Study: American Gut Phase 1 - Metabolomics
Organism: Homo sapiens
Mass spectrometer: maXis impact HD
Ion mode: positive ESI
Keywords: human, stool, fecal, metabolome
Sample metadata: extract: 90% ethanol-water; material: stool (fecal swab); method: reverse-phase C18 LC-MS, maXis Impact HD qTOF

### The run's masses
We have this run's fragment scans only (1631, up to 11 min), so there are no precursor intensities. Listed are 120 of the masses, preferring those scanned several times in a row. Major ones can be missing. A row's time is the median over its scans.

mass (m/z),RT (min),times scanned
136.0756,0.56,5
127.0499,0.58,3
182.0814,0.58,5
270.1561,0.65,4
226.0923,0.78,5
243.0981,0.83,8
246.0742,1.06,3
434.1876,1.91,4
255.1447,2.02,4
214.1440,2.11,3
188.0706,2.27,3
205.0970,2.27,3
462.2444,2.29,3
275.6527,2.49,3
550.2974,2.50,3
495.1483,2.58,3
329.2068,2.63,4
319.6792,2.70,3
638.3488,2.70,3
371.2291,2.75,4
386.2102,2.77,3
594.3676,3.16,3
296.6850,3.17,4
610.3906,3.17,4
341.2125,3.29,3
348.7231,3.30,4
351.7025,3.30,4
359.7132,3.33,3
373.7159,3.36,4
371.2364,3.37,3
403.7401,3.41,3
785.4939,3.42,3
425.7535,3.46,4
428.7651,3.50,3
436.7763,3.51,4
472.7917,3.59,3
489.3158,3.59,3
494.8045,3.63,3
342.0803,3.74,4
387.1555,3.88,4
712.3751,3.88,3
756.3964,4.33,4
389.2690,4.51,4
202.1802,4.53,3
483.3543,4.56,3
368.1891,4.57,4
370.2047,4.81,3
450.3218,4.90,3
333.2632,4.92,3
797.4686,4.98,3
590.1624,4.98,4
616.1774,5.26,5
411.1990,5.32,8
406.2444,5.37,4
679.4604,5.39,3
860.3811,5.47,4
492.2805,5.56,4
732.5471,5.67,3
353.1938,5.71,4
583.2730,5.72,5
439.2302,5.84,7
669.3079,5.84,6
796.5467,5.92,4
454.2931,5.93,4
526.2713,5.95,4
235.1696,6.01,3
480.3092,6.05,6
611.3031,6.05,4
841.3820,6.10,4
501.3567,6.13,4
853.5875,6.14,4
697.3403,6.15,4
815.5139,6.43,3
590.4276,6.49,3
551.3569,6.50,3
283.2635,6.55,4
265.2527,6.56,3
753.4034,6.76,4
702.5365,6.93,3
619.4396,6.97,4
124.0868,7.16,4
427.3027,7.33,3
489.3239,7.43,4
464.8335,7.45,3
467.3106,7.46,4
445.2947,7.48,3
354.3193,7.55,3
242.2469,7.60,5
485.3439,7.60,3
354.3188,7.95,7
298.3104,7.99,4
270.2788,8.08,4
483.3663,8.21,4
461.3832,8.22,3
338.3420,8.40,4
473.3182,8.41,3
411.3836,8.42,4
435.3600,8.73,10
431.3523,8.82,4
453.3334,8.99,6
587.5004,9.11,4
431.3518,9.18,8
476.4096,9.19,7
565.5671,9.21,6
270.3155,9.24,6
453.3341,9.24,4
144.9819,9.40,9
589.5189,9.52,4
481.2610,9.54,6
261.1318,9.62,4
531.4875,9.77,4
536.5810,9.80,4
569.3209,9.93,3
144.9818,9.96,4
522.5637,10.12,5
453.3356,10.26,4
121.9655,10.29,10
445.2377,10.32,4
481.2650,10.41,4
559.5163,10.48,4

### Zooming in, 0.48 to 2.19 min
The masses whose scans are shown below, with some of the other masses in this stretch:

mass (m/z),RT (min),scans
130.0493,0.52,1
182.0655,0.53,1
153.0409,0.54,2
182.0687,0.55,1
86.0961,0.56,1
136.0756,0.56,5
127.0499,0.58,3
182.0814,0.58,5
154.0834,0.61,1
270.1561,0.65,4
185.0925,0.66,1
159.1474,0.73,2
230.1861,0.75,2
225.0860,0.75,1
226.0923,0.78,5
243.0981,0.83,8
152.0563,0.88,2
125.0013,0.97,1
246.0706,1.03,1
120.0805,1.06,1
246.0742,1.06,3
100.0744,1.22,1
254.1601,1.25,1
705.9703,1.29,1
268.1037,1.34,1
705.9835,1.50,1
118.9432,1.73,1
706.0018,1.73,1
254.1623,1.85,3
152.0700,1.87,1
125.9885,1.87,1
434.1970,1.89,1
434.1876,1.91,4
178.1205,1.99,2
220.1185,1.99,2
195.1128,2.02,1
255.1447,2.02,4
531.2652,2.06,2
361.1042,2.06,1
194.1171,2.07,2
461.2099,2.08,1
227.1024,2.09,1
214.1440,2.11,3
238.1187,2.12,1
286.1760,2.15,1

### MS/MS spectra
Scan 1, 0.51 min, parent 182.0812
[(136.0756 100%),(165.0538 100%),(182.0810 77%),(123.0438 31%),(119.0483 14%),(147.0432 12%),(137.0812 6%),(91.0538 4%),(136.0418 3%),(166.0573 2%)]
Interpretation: C9H11NO3, seen as [M+H]+. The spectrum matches Tyrosine, NC(Cc1ccc(O)cc1)C(=O)O (MSI level 2). Belongs to Organic acids and derivatives / Carboxylic acids and derivatives.

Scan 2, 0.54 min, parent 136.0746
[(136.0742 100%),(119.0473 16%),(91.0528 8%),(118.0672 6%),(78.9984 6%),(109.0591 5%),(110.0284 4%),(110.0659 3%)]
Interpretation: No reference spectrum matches. Formula: undetermined. Mass differences fit NH3 to 119.0473, CH3NO to 91.0528.

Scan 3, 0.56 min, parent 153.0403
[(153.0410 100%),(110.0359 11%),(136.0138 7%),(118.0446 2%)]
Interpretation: Ion formula C5H5N4O2+; adduct and structure open.

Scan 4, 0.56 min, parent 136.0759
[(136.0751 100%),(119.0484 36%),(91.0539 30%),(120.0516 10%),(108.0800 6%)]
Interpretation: Ion formula C8H10NO+; adduct and structure open. May be an in-source fragment.

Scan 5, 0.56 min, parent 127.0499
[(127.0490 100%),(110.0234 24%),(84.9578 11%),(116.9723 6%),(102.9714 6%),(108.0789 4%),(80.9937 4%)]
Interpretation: Ion formula C5H7N2O2+; adduct and structure open. A better scan would help confirm this.

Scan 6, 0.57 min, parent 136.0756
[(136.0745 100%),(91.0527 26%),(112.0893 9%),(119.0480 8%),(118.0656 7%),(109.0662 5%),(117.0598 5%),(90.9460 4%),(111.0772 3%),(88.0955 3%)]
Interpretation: Ion formula C8H10NO+; adduct and structure open. A better scan would help confirm this.

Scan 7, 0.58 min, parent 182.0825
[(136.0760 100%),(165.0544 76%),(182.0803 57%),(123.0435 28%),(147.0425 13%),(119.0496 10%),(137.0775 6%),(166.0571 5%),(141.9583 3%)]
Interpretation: Likely Tyrosine, NC(Cc1ccc(O)cc1)C(=O)O (C9H11NO3, [M+H]+). Class: Carboxylic acids and derivatives.
Ranked candidates for C9H11NO3 [M+H]+:
  90% Tyrosine, NC(Cc1ccc(O)cc1)C(=O)O
  10% something else

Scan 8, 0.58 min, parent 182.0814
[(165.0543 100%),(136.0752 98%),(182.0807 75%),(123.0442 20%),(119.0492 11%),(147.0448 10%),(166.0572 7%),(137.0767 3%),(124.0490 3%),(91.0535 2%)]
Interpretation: Neutral formula C9H11NO3 ([M+H]+); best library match Tyrosine, SMILES NC(Cc1ccc(O)cc1)C(=O)O. (Carboxylic acids and derivatives)

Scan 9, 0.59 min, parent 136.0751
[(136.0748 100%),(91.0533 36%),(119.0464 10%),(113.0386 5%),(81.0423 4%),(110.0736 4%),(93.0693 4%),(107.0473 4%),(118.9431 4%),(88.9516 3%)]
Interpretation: Ion formula C8H10NO+; adduct and structure open. A better scan would help confirm this.

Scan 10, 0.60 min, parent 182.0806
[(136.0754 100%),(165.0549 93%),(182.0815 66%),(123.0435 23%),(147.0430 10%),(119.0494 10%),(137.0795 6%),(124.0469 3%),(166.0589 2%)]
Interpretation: Neutral formula C9H11NO3 ([M+H]+); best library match Tyrosine, SMILES NC(Cc1ccc(O)cc1)C(=O)O. Compound class: Organic acids and derivatives > Carboxylic acids and derivatives.

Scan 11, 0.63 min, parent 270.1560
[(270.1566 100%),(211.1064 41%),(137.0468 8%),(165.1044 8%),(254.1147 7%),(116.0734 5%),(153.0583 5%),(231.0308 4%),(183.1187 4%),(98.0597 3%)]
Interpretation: Ion C11H20N5O3+, likely [M+H]+ of C11H19N5O3; structure open. Class: Carboxylic acids and derivatives. A better scan would help confirm this.
Ranked candidates for C11H19N5O3 [M+H]+:
  13% N=C(N)NCCCC1NC(=O)C2CC(O)CN2C1=O (in silico)
  3% NC(N)=NCCCC1NC2CCC(C(=O)O)N2C1=O (in silico)
  84% something else

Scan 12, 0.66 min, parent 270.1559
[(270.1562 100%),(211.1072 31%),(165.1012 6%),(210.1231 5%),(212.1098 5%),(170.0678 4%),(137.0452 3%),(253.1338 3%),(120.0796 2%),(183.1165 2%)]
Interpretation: Ion C11H20N5O3+, likely [M+H]+ of C11H19N5O3; structure open. Class: Carboxylic acids and derivatives.
Ranked candidates for C11H19N5O3 [M+H]+:
  15% N=C(N)NCCCC1NC(=O)C2CC(O)CN2C1=O (in silico)
  3% NC(N)=NCCCC1NC2CCC(C(=O)O)N2C1=O (in silico)
  82% something else

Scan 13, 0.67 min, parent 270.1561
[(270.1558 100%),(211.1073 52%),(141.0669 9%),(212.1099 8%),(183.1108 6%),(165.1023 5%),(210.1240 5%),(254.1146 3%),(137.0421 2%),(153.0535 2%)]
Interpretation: Tentative composition C11H20N5O3+. A better scan would help confirm this.

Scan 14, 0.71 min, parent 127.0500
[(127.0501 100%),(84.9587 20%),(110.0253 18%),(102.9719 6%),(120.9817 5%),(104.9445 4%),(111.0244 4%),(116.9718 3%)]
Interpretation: Tentative composition C5H7N2O2+. A better scan would help confirm this.

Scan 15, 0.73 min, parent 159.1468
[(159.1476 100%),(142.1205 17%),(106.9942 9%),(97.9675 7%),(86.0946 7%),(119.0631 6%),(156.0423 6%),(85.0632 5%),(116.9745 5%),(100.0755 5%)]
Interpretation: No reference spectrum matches. Formula: undetermined. Mass differences fit NH3 to 142.1205.

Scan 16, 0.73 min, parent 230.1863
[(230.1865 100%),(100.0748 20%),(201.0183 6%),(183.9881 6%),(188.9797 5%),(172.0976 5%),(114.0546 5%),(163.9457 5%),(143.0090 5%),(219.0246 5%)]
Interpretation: Tentative composition C11H24N3O2+.

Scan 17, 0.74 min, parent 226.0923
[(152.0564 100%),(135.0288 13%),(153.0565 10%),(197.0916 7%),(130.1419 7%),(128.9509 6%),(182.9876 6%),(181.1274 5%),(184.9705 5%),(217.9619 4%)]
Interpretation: Likely Acyclovir, Nc1nc(O)c2ncn(COCCO)c2n1 (C8H11N5O3, [M+H]+). Class: Imidazopyrimidines. A better scan would help confirm this.
Ranked candidates for C8H11N5O3 [M+H]+:
  83% Acyclovir, Nc1nc(O)c2ncn(COCCO)c2n1
  17% something else

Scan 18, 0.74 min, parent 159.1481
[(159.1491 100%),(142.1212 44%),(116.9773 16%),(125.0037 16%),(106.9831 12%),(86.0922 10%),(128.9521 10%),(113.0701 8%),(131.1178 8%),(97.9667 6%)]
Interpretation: Tentative composition C8H19N2O+. A better scan would help confirm this.

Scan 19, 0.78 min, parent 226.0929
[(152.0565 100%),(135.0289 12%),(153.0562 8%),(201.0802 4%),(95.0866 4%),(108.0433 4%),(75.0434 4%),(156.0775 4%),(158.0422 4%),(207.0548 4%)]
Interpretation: Ion C8H12N5O3+, likely [M+H]+ of C8H11N5O3; structure open. Class: Imidazopyrimidines. A better scan would help confirm this.
Ranked candidates for C8H11N5O3 [M+H]+:
  16% Acyclovir, Nc1nc(O)c2ncn(COCCO)c2n1
  84% something else

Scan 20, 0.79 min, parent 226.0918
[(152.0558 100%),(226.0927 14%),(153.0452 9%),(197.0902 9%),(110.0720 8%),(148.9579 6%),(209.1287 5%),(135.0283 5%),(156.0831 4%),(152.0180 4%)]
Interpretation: Tentative composition C8H12N5O3+. Class: Imidazopyrimidines. A better scan would help confirm this.
Ranked candidates for C8H11N5O3 [M+H]+:
  14% Acyclovir, Nc1nc(O)c2ncn(COCCO)c2n1
  86% something else

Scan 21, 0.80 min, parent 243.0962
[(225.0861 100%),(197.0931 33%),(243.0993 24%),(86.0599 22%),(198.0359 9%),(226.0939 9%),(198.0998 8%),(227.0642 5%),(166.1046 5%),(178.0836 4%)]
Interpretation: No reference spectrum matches. Formula: undetermined. Mass differences fit H2O to 225.0861. Small ions: 86.0599 C4H8NO+.

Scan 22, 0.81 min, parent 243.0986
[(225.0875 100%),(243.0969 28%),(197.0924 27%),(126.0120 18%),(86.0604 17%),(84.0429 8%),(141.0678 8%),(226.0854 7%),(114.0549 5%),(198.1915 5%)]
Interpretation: Ion C10H15N2O5+, likely [M+H]+ of C10H14N2O5; structure open. Class: Carboxylic acids and derivatives.
Ranked candidates for C10H14N2O5 [M+H]+:
  21% O=C(O)CCC1NC(=O)C2CC(O)CN2C1=O (in silico)
  79% something else

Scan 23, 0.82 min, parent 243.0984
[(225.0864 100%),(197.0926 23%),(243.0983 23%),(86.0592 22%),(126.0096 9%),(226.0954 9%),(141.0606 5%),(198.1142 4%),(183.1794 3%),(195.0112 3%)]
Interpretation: Ion C10H15N2O5+, likely [M+H]+ of C10H14N2O5; structure open. Class: Carboxylic acids and derivatives.
Ranked candidates for C10H14N2O5 [M+H]+:
  21% O=C(O)CCC1NC(=O)C2CC(O)CN2C1=O (in silico)
  79% something else

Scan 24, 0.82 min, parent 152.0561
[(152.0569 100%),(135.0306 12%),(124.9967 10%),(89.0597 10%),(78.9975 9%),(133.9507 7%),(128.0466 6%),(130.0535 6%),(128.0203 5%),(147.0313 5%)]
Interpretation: Ion formula C5H6N5O+; adduct and structure open. A better scan would help confirm this.

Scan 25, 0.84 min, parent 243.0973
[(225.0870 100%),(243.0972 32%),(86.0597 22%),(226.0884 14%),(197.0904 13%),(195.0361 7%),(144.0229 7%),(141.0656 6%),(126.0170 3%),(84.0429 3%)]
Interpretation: Tentatively Thymidine, Cc1cn(C2CC(O)C(CO)O2)c(=O)[nH]c1=O (C10H14N2O5, [M+H]+). Class: Pyrimidine nucleosides. A better scan would help confirm this.
Ranked candidates for C10H14N2O5 [M+H]+:
  55% Thymidine, Cc1cn(C2CC(O)C(CO)O2)c(=O)[nH]c1=O
  45% something else

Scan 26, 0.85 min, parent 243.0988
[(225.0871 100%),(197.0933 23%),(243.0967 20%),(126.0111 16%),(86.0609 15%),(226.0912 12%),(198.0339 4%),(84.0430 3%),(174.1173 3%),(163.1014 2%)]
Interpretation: Tentative composition C10H15N2O5+. A better scan would help confirm this.

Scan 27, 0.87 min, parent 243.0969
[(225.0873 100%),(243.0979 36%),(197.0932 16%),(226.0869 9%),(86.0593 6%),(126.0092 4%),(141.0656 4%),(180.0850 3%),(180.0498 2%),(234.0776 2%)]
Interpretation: Tentatively Thymidine, Cc1cn(C2CC(O)C(CO)O2)c(=O)[nH]c1=O (C10H14N2O5, [M+H]+). A better scan would help confirm this.
Ranked candidates for C10H14N2O5 [M+H]+:
  53% Thymidine, Cc1cn(C2CC(O)C(CO)O2)c(=O)[nH]c1=O
  47% something else

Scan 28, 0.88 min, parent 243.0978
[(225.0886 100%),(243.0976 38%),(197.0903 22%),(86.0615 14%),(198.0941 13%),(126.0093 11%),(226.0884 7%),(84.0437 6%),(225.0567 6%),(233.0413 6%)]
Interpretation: Ion formula C10H15N2O5+; adduct and structure open. A better scan would help confirm this.

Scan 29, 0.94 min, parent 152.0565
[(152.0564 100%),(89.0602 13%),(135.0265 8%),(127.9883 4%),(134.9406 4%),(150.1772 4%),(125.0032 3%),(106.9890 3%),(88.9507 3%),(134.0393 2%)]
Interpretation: Tentative composition C5H6N5O+.

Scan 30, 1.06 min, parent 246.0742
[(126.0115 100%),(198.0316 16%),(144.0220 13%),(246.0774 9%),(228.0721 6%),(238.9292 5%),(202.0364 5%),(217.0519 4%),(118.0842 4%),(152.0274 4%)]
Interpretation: Probably not a sample metabolite as such: iron adduct ion, FeC10H22OS+.

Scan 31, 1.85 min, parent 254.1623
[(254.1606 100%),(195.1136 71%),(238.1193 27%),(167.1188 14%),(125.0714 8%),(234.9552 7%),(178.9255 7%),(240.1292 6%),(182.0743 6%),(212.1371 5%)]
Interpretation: Ion C11H20N5O2+, likely [M+H]+ of C11H19N5O2; structure open. A better scan would help confirm this.
Ranked candidates for C11H19N5O2 [M+H]+:
  47% Verpacamide A, NC(N)=NCCCC1NC(=O)C2CCCN2C1=O
  53% something else

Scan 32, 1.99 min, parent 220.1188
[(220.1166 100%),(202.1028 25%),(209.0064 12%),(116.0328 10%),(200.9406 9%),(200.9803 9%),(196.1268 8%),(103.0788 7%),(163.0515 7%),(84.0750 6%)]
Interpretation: Tentative composition C9H18NO5+.

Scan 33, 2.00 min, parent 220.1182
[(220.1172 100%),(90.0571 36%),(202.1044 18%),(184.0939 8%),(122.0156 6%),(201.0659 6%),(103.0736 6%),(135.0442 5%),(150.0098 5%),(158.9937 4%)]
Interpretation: Ion formula C9H18NO5+; adduct and structure open.

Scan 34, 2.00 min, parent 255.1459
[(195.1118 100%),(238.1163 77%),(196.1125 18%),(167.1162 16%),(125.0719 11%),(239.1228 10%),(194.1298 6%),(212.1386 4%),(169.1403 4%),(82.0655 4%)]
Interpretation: Tentative composition C11H19N4O3+. A better scan would help confirm this.

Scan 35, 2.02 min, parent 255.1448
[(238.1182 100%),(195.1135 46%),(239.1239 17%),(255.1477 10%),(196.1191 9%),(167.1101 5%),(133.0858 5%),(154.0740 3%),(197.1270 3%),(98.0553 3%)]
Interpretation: Ion C11H19N4O3+, likely [M+H]+ of C11H18N4O3; structure open.
Ranked candidates for C11H18N4O3 [M+H]+:
  22% NC(=O)NCCCC1NC(=O)C2CCCN2C1=O (in silico)
  78% something else

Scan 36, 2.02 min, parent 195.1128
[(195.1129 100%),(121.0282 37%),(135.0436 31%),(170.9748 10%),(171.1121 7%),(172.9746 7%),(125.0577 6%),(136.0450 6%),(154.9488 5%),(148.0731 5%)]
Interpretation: Ion C10H15N2O2+, likely [M+H]+ of C10H14N2O2; structure open.
Ranked candidates for C10H14N2O2 [M+H]+:
  20% 1,3-bis(isocyanatomethyl)cyclohexane, O=C=NCC1CCCC(CN=C=O)C1
  3% 1,4-bis(isocyanatomethyl)cyclohexane, O=C=NCC1CCC(CN=C=O)CC1
  3% 4-ethyl-1,2-diisocyanato-1-methylcyclopentane, CCC1CC(N=C=O)C(C)(N=C=O)C1
  74% something else

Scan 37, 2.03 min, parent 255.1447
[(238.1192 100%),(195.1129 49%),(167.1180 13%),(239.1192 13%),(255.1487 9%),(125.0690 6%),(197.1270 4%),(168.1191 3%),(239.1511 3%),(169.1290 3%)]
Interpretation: Ion C11H19N4O3+, likely [M+H]+ of C11H18N4O3; structure open.
Ranked candidates for C11H18N4O3 [M+H]+:
  22% NC(=O)NCCCC1NC(=O)C2CCCN2C1=O (in silico)
  78% something else

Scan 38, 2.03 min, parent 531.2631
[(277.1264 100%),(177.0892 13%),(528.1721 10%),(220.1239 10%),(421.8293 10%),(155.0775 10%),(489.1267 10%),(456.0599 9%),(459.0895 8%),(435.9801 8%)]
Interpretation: Elutes with scan 35, and together they fit one molecule, C11H18N4O3, as [M+H]+ there and [2M+Na]+ here. So this ion is probably C22H36N8NaO6+.

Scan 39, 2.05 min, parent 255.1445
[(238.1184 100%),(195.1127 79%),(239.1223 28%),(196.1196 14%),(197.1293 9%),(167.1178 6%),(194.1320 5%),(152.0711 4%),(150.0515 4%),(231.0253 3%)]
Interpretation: Ion C11H19N4O3+, likely [M+H]+ of C11H18N4O3; structure open. A better scan would help confirm this.
Ranked candidates for C11H18N4O3 [M+H]+:
  20% NC(=O)NCCCC1NC(=O)C2CCCN2C1=O (in silico)
  80% something else

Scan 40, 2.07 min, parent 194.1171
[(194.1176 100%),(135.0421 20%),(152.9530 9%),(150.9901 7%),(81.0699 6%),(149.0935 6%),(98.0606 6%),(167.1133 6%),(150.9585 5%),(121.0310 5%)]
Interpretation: Tentative composition C11H16NO2+.

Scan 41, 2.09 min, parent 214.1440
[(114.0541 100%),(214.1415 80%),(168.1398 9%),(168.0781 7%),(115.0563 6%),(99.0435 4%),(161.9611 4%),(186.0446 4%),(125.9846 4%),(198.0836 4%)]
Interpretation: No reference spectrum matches. Ranked ion formulas (unconfirmed): C11H20NO3+ 0.79. Top candidate: [M+H]+ of C11H19NO3. Small ions: 114.0541 C5H8NO2+.

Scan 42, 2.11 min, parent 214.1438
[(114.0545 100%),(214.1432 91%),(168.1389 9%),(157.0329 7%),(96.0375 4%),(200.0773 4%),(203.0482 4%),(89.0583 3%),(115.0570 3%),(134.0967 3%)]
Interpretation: Tentative composition C11H20NO3+. A better scan would help confirm this.

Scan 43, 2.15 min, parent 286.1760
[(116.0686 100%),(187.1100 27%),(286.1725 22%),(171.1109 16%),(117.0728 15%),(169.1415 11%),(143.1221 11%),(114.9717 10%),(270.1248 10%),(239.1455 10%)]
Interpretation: Tentative composition C13H24N3O4+. A better scan would help confirm this. Much of the strong signal is not assigned to this ion.

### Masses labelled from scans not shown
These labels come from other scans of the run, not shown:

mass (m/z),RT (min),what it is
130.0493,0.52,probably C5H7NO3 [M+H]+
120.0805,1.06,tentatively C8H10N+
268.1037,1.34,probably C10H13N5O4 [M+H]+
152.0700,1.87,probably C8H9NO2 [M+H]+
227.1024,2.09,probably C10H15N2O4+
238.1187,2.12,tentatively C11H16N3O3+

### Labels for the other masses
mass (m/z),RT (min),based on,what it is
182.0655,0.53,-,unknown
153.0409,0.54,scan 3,probably C5H5N4O2+
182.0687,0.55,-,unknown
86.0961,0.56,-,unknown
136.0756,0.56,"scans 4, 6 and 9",C8H10NO+
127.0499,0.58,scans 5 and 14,probably C5H7N2O2+
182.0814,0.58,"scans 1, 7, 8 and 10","putatively Tyrosine, C9H11NO3 [M+H]+"
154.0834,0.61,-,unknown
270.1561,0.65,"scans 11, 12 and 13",probably C11H19N5O3 [M+H]+
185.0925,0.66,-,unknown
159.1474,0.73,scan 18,tentatively C8H19N2O+
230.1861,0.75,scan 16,tentatively C11H24N3O2+
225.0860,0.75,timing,probably [M+H-H2O]+ of the molecule that gives 243.0981 (tentatively Thymidine)
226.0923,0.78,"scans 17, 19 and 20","likely Acyclovir, C8H11N5O3 [M+H]+"
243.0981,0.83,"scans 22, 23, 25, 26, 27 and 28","tentatively Thymidine, C10H14N2O5 [M+H]+"
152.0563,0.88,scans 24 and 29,probably C5H6N5O+
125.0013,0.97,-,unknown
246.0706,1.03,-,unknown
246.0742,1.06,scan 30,probably an iron adduct ion
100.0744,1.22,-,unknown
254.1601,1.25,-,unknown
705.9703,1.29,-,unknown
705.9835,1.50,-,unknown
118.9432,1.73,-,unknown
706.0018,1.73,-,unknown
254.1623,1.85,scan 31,probably C11H19N5O2 [M+H]+
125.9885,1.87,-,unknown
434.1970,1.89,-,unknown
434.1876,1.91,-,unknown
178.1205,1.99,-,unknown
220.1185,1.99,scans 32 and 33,tentatively C9H18NO5+
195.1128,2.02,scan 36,probably C10H14N2O2 [M+H]+
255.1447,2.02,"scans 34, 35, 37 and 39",probably C11H18N4O3 [M+H]+
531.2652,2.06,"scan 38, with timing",probably [2M+Na]+ of the molecule that gives 255.1447 (C11H18N4O3)
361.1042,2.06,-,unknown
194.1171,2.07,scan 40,tentatively C11H16NO2+
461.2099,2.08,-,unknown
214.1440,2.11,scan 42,tentatively C11H20NO3+
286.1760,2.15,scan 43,tentatively C13H24N3O4+ (the spectrum may be mixed)

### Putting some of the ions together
- At 0.83 min, 2 masses probably come from one molecule, tentatively Thymidine (C10H14N2O5): 243.0981 [M+H]+ and 225.0860 [M+H-H2O]+.
- At 2.02 min, 2 masses probably come from one molecule, C11H18N4O3: 255.1447 [M+H]+ and 531.2652 [2M+Na]+.